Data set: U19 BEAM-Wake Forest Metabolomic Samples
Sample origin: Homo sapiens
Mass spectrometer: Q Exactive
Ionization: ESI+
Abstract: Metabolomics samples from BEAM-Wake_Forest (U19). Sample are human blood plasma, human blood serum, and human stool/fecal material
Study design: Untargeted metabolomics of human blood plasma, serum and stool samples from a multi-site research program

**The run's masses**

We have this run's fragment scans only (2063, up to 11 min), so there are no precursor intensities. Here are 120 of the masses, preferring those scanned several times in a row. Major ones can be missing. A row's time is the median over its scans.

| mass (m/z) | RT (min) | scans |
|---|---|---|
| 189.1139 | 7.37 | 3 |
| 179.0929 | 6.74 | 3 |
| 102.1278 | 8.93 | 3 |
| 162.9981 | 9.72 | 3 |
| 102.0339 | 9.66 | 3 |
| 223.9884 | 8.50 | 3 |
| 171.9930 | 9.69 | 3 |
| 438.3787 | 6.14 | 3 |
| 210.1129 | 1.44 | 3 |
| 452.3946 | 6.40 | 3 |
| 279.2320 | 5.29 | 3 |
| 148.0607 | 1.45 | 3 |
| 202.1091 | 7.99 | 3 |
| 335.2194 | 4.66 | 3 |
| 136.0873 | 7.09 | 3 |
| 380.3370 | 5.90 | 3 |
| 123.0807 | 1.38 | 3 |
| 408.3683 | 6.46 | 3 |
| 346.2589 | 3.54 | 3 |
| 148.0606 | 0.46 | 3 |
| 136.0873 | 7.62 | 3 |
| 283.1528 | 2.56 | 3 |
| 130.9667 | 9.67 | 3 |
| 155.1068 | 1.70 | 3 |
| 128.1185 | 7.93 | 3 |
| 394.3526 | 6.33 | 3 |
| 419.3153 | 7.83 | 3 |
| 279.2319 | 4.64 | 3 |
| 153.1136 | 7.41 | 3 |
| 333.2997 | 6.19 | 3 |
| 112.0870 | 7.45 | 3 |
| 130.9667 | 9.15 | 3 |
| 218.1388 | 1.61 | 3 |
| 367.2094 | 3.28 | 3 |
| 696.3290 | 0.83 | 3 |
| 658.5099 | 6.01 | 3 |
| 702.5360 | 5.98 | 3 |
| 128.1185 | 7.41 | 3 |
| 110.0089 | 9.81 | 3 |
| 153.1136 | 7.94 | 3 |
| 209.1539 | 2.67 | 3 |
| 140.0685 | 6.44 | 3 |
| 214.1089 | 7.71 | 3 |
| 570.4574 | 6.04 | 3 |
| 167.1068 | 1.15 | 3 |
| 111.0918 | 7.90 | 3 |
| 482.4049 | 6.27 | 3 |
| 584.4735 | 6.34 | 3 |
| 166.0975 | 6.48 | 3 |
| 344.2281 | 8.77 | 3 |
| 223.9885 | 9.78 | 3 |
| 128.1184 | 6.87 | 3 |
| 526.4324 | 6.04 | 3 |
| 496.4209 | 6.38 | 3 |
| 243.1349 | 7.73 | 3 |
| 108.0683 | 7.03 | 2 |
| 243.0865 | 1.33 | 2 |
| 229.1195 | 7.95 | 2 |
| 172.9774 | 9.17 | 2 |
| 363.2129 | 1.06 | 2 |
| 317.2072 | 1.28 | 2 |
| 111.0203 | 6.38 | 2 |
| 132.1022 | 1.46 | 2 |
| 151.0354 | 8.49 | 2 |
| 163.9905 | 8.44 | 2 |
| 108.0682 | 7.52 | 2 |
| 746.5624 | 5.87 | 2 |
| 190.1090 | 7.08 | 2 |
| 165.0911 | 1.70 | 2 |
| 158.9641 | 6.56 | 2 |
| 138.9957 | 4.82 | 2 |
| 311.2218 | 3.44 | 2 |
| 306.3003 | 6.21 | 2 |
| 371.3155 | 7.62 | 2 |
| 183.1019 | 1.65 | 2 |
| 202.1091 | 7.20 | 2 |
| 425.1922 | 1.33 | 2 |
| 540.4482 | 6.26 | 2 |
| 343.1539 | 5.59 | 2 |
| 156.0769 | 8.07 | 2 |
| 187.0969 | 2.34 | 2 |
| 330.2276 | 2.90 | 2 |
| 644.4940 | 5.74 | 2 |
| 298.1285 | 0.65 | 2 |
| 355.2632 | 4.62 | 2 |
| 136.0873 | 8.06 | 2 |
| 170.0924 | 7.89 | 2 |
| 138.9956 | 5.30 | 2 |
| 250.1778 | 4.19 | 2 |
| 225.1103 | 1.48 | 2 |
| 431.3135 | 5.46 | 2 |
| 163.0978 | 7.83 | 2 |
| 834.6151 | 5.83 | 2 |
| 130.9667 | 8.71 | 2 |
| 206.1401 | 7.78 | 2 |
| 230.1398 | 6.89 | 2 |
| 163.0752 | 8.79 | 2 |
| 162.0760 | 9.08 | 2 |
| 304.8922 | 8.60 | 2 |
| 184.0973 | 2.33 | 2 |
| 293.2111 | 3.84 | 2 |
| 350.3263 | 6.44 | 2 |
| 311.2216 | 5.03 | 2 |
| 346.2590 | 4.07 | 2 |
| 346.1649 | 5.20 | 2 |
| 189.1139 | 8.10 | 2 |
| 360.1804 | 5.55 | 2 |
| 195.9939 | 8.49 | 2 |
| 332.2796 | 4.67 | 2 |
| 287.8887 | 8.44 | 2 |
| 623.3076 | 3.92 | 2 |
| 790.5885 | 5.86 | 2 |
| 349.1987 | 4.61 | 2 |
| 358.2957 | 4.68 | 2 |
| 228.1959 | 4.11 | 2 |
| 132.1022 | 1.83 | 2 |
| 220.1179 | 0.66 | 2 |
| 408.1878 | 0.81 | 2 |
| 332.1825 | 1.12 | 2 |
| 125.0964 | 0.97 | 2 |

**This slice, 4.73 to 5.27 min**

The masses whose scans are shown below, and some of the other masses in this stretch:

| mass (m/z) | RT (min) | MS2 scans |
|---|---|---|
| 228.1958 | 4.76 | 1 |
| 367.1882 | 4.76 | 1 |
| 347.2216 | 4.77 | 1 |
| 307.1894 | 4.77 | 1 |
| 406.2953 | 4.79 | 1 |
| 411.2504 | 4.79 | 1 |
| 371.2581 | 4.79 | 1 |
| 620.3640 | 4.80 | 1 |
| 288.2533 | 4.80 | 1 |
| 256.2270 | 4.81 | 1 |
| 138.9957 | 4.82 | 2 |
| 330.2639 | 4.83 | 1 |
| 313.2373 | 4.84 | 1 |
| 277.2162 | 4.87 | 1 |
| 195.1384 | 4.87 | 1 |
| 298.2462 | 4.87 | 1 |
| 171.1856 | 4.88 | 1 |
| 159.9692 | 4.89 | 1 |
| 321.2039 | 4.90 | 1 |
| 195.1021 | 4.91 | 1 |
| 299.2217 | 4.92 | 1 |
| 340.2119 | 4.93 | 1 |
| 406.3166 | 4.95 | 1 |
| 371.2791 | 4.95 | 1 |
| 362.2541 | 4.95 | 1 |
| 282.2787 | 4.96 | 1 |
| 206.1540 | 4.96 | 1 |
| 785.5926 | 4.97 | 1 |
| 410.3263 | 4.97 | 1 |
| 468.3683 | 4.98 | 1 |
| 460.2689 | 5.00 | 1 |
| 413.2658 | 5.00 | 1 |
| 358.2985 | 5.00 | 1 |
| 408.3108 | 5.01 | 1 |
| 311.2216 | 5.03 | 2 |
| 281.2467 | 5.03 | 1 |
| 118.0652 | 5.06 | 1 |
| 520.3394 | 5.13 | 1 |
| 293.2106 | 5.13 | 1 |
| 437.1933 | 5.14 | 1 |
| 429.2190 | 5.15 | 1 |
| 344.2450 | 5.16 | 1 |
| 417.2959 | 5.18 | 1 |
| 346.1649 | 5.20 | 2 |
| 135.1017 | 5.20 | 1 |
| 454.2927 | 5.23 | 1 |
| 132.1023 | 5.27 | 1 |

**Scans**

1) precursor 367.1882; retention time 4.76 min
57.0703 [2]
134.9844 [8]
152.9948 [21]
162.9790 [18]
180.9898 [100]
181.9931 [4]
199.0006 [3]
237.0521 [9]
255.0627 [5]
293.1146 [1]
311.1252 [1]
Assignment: Likely formula C16H31O7P ([M+H]+, ion C16H32O7P+). Confidence 0.94.
Chance of each structure for C16H31O7P [M+H]+:
  CCCCOC(=O)CC(C(=O)O)P(=O)(OCCCC)OCCCC (in silico): 0.07
  CCCCOC(=O)CC(C(=O)OCCCC)P(=O)(OCC)OCC (in silico): 0.05
  not listed: 0.88

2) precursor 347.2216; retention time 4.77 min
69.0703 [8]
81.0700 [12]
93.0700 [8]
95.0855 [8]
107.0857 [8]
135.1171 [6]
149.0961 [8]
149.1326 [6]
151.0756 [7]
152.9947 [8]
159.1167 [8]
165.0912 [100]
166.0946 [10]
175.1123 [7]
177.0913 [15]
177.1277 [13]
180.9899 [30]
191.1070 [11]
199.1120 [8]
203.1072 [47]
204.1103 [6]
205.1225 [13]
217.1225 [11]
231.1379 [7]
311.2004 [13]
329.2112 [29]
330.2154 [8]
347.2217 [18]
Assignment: Likely formula C21H30O4 ([M+H]+, ion C21H31O4+). Confidence 0.94.
Chance of each structure for C21H30O4 [M+H]+:
  Cc1c(C)c2c(c(C)c1O)C=CC(C)(CCCC(C)CCC(=O)O)O2 (in silico): 0.13
  not listed: 0.87

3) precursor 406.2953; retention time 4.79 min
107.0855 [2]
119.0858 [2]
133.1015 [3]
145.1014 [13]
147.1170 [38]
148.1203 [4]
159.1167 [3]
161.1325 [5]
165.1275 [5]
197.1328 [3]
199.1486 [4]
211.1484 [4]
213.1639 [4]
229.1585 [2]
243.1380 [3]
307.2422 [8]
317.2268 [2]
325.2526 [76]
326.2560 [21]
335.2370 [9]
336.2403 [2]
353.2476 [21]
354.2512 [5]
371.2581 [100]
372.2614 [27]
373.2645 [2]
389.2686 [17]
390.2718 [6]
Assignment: Assigned ions: 389.2686 C24H37O4+, 371.2581 C24H35O3+, 353.2476 C24H33O2+, 325.2526 C23H33O+, 147.1170 C11H15+, 145.1014 C11H13+. Ion formula C24H40NO4+; adduct and structure open. Confidence 1.00.

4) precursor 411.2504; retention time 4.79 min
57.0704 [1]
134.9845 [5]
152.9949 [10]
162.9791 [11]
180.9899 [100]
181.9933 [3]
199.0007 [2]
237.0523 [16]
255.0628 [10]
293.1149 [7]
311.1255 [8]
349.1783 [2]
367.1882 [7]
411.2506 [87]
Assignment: Likely formula C24H36O4 ([M+Na]+, ion C24H36NaO4+). This ion alone may not settle the call. Confidence 0.92.

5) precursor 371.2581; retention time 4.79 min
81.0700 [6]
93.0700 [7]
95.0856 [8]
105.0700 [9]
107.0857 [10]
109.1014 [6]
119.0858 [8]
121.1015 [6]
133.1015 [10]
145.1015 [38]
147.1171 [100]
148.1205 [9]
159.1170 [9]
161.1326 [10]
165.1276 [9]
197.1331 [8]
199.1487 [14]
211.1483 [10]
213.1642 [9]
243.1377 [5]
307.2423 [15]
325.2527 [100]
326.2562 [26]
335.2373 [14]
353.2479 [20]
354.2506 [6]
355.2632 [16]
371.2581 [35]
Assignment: Assigned ions: 353.2479 C24H33O2+, 325.2527 C23H33O+, 307.2423 C23H31+, 199.1487 C15H19+, 147.1171 C11H15+, 145.1015 C11H13+. Ion formula C24H35O3+; adduct and structure open. Confidence 1.00. Likely class: Steroids and steroid derivatives.

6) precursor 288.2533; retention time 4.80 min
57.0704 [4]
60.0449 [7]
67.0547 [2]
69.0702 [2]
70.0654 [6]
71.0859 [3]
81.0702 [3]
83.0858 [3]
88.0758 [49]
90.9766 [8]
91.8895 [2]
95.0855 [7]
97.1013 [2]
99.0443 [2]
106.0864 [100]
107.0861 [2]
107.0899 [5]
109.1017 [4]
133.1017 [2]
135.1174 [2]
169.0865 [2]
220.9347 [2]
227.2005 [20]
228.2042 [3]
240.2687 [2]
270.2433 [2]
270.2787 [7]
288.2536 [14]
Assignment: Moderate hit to Lauryl diethanolamide, CCCCCCCCCCCC(=O)N(CCO)CCO; C16H33NO3 as [M+H]+. The formula is firmer than the structure. Chain isomers are possible.

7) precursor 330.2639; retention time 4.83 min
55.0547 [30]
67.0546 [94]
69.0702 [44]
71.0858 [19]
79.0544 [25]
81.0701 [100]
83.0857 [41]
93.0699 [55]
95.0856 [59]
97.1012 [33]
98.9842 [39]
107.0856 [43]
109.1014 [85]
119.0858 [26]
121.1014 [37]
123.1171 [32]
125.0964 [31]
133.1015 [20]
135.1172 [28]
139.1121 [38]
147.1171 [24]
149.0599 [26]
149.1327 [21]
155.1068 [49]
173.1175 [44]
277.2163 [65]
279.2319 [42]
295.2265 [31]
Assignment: Assigned ions: 109.1014 C8H13+, 81.0701 C6H9+, 67.0546 C5H7+. Ion formula C18H36NO4+; adduct and structure open. Confidence 1.00.

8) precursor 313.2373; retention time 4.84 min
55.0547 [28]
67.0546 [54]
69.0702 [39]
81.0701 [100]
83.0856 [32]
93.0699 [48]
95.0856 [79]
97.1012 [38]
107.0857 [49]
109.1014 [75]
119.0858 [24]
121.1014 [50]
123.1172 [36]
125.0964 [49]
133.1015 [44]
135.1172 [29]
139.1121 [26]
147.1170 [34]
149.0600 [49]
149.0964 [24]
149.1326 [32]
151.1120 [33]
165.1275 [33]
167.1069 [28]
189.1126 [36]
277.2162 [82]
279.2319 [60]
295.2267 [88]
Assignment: Fragment formulas: 295.2267 C18H31O3+, 277.2162 C18H29O2+, 95.0856 C7H11+, 81.0701 C6H9+. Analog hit: FA 18:2;O | [M+H]+ | delta +15.9949 | +O. 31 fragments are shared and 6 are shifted. Formula C18H32O4, [M+H]+. Reads as an extra oxygen (hydroxylated or oxidized form). The link is tentative.

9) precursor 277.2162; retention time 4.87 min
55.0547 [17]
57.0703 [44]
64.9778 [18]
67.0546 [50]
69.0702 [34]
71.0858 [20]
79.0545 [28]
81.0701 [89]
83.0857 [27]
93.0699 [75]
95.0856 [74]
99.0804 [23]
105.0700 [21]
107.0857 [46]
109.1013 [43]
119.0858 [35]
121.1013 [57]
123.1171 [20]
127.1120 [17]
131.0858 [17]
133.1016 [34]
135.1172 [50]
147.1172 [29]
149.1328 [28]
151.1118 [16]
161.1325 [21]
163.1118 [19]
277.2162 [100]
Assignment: Appears at about the same time as scan 8, and the two masses fit one molecule, C18H32O4, as [M+H]+ there and [M+H-2H2O]+ here. So this ion is probably C18H29O2+.

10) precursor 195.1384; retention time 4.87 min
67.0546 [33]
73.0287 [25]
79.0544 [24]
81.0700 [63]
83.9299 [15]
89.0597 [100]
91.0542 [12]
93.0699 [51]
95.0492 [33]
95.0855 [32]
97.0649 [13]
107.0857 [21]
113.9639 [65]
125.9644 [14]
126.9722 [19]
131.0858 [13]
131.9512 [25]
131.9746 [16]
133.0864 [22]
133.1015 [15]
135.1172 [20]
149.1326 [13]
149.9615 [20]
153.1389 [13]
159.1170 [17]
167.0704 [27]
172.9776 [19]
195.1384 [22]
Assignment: Ion formula C12H19O2+; adduct and structure open. Confidence 1.00.

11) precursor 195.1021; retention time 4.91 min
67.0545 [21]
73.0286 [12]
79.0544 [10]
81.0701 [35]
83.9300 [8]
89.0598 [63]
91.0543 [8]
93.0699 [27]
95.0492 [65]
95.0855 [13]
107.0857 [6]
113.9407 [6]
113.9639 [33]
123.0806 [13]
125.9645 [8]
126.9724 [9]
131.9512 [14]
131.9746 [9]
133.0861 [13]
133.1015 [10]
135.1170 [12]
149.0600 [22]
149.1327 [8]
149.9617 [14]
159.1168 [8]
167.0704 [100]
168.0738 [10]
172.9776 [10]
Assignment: Assigned product ions: 167.0704 C9H11O3+, 95.0492 C6H7O+, 93.0699 C7H9+, 81.0701 C6H9+. Likely formula C11H14O3 ([M+H]+, ion C11H15O3+). Confidence 0.96.

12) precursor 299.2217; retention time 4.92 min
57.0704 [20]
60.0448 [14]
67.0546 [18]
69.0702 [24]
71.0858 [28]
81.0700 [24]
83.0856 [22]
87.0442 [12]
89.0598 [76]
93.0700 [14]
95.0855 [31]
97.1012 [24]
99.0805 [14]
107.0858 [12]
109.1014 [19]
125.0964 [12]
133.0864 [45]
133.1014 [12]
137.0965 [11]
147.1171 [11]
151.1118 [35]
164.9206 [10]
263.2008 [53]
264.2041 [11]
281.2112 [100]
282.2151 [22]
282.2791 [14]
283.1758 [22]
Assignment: Peaks explained: 281.2112 C17H29O3+, 263.2008 C17H27O2+, 151.1118 C10H15O+, 95.0855 C7H11+, 81.0700 C6H9+, 71.0858 C5H11+. Likely formula C17H30O4 ([M+H]+, ion C17H31O4+). Confidence 0.97.

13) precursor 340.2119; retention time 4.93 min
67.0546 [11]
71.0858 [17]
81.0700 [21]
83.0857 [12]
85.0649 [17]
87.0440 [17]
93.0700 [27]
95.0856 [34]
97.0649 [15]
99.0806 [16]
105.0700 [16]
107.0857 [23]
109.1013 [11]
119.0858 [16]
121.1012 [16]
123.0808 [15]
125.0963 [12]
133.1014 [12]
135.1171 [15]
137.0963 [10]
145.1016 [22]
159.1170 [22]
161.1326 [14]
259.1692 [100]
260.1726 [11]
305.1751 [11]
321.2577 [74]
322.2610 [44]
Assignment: Likely formula C18H26O5 ([M+NH4]+, ion C18H30NO5+). Confidence 0.96.

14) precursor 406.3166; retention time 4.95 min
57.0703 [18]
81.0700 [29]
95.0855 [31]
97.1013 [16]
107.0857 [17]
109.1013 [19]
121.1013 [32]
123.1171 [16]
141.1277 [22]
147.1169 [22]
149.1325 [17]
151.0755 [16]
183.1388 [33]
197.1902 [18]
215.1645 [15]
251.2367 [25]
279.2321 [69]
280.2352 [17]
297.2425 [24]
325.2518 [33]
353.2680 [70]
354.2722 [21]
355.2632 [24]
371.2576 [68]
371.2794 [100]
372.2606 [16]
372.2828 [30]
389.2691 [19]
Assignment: Likely formula C21H40O6 ([M+NH4]+, ion C21H44NO6+). Confidence 0.97.

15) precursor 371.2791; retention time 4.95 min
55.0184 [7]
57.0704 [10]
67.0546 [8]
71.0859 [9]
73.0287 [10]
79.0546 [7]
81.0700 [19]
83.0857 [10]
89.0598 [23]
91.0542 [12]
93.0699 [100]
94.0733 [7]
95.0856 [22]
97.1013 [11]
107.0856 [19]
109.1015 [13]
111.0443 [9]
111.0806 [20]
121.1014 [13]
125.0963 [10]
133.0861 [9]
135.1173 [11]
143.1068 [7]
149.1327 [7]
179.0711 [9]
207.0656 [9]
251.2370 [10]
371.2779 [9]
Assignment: Elutes with scan 14, and together they fit one molecule, C21H40O6, as [M+NH4]+ there and [M+H-H2O]+ here. So this ion is probably C21H39O5+.

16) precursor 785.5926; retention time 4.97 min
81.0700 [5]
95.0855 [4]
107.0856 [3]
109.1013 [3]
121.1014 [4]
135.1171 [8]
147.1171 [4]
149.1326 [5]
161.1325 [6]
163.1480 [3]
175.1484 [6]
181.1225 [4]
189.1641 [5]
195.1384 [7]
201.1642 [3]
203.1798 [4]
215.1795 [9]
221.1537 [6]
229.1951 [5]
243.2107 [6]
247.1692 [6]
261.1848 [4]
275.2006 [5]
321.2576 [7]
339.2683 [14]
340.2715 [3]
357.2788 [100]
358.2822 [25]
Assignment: Fragment formulas: 357.2788 C24H37O2+, 339.2683 C24H35O+, 321.2576 C24H33+, 215.1795 C16H23+, 195.1384 C12H19O2+, 135.1171 C10H15+. Ion formula C48H81O8+; adduct and structure open. Confidence 1.00.

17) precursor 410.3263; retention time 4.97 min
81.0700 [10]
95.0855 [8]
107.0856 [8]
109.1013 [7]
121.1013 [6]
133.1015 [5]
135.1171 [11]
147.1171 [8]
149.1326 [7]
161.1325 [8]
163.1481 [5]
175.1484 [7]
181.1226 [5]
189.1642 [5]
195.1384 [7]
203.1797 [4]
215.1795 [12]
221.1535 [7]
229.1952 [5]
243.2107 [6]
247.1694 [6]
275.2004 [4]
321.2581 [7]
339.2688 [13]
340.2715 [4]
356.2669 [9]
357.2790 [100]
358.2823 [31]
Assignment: Putatively Deoxycholic acid (C24H40O4, [M+NH4]+): CC(CCC(=O)O)C1CCC2C3CCC4CC(O)CCC4(C)C3CC(O)C12C Alternative with the same formula: ChenoDeoxyCholic acid (CC(CCC(=O)O)C1CCC2C3C(O)CC4CC(O)CCC4(C)C3CCC12C).

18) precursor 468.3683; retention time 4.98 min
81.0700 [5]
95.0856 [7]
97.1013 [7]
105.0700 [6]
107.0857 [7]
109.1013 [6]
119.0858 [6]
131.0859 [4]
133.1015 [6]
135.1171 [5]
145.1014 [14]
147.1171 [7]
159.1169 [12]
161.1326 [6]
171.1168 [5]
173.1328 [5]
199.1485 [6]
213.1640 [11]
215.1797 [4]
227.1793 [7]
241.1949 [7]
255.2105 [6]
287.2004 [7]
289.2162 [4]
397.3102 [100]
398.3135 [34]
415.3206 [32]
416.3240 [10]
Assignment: Peaks explained: 415.3206 C27H43O3+, 397.3102 C27H41O2+, 159.1169 C12H15+, 145.1014 C11H13+. trihydroxycholestanoic acid, C27H46O5, [M+NH4]+, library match (level 2). SMILES CC(CCCC(C)C1CCC2C3C(O)CC4CC(O)CCC4(C)C3CC(O)C12C)C(=O)O Isomers are not excluded.

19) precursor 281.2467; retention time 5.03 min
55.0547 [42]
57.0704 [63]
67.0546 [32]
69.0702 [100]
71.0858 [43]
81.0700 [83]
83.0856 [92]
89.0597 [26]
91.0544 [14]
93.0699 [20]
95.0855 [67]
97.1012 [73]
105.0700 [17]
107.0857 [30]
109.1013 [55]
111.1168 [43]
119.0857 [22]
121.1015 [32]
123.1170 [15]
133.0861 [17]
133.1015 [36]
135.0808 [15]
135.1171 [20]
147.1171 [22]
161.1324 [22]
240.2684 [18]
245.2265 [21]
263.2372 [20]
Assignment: Ion formula C18H33O2+; adduct and structure open. Confidence 1.00. Likely class: Fatty Acyls.

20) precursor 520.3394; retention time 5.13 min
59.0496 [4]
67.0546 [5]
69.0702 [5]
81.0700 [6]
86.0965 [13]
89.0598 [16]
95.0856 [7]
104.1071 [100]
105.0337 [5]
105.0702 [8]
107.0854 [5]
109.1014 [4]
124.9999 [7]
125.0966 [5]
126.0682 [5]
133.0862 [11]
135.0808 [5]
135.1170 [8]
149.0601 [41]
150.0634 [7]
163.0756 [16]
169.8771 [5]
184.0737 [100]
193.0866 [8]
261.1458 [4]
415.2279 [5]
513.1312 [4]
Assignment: Lipid: LPC 18:2 (C26H50NO7P, [M+H]+).

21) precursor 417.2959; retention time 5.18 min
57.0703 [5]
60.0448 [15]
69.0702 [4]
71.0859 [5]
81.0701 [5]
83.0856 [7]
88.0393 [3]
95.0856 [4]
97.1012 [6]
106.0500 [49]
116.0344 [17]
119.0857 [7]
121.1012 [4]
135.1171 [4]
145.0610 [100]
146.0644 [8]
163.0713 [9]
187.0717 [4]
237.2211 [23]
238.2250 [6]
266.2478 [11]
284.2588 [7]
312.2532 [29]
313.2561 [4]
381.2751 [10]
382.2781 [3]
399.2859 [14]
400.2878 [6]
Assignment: Peaks explained: 312.2532 C18H34NO3+, 145.0610 C5H9N2O3+, 106.0500 C3H8NO3+. Likely formula C21H40N2O6 ([M+H]+, ion C21H41N2O6+). Confidence 1.00. Likely class: Carboxylic acids and derivatives.
Chance of each structure for C21H40N2O6 [M+H]+:
  CCCCCCCCCCCCCC(O)CC(=O)NCC(=O)NC(CO)C(=O)O (in silico): 0.15
  CC(C)CCCCCCCCCCC(O)CC(=O)NCC(=O)NC(CO)C(=O)O (in silico): 0.06
  not listed: 0.79

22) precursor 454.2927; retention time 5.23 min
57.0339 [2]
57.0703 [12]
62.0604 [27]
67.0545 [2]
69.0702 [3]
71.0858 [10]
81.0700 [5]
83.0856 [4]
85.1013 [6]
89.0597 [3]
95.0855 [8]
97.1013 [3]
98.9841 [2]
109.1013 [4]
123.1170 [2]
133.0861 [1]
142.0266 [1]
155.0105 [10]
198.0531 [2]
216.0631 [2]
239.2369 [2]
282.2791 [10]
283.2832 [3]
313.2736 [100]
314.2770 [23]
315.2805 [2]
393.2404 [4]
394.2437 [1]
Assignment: Fragment formulas: 313.2736 C19H37O3+, 62.0604 C2H8NO+. lysophosphatidylethanolamine; LPE 16:0; C21H44NO7P; [M+H]+.

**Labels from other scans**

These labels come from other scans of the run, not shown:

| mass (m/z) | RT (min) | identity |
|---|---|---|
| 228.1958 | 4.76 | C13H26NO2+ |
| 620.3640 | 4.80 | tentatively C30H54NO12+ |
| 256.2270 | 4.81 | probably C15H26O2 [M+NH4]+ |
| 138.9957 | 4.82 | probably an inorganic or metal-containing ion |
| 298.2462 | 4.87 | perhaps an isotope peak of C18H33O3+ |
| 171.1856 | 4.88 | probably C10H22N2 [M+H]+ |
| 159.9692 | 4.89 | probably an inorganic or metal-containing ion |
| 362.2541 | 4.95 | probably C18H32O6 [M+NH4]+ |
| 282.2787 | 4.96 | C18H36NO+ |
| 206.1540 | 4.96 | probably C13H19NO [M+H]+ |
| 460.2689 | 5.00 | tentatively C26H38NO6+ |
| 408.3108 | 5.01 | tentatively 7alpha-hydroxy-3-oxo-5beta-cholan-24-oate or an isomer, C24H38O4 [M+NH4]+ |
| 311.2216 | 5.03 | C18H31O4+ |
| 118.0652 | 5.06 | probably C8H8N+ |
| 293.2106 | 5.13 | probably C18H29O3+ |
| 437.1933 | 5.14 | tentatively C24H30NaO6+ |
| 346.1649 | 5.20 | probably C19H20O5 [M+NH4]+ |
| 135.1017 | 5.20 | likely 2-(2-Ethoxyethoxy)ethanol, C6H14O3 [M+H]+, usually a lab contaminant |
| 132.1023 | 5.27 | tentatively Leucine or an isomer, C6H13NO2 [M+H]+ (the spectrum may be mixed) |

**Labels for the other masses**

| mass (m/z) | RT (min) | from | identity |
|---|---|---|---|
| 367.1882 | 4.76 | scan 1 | probably C16H31O7P [M+H]+ |
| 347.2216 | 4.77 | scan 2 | probably C21H30O4 [M+H]+ |
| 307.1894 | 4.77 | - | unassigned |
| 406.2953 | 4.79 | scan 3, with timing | probably [M+NH4]+ of the molecule that gives 411.2504 (C24H36O4) |
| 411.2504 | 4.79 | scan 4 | probably C24H36O4 [M+Na]+ |
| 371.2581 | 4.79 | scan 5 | C24H35O3+ |
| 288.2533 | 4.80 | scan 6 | tentatively Lauryl diethanolamide or an isomer, C16H33NO3 [M+H]+, usually a lab contaminant |
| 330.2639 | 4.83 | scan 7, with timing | probably [M+NH4]+ of the molecule that gives 313.2373 (C18H32O4) |
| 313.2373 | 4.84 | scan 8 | probably C18H32O4 [M+H]+ |
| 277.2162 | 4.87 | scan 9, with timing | probably [M+H-2H2O]+ of the molecule that gives 313.2373 (C18H32O4) |
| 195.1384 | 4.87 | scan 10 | C12H19O2+ |
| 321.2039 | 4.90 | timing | probably [M+Na]+ of the molecule that gives 299.2217 (C17H30O4) |
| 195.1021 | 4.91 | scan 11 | probably C11H14O3 [M+H]+ |
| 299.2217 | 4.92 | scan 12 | probably C17H30O4 [M+H]+ |
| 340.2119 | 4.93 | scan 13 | probably C18H26O5 [M+NH4]+ |
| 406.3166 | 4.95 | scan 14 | probably C21H40O6 [M+NH4]+ |
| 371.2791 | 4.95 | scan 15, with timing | probably [M+H-H2O]+ of the molecule that gives 406.3166 (C21H40O6) |
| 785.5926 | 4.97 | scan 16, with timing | probably [2M+H]+ of the molecule that gives 410.3263 (putatively Deoxycholic acid or an isomer) |
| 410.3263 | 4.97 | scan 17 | putatively Deoxycholic acid or an isomer, C24H40O4 [M+NH4]+ |
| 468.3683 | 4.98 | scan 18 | putatively trihydroxycholestanoic acid, C27H46O5 [M+NH4]+ |
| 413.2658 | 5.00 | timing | probably [M+Na]+ of the molecule that gives 408.3108 (tentatively 7alpha-hydroxy-3-oxo-5beta-cholan-24-oate or an isomer) |
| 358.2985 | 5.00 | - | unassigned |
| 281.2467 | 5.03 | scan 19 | C18H33O2+ |
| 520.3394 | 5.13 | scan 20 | LPC 18:2, C26H50NO7P [M+H]+ |
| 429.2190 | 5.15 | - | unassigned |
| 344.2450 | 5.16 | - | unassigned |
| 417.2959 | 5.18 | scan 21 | probably C21H40N2O6 [M+H]+ |
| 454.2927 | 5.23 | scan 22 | LPE 16:0, C21H44NO7P [M+H]+ |

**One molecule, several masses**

- At 4.79 min, 2 masses probably come from one molecule, C24H36O4: 411.2504 [M+Na]+ and 406.2953 [M+NH4]+.
- At 4.84 min, 3 masses probably come from one molecule, C18H32O4: 313.2373 [M+H]+, 330.2639 [M+NH4]+ and 277.2162 [M+H-2H2O]+.
- At 4.92 min, 2 masses probably come from one molecule, C17H30O4: 299.2217 [M+H]+ and 321.2039 [M+Na]+.
- At 4.95 min, 2 masses probably come from one molecule, C21H40O6: 406.3166 [M+NH4]+ and 371.2791 [M+H-H2O]+.
- At 4.97 min, 2 masses probably come from one molecule, putatively Deoxycholic acid or an isomer (C24H40O4): 410.3263 [M+NH4]+ and 785.5926 [2M+H]+.
- At 5.01 min, 2 masses probably come from one molecule, tentatively 7alpha-hydroxy-3-oxo-5beta-cholan-24-oate or an isomer (C24H38O4): 408.3108 [M+NH4]+ and 413.2658 [M+Na]+.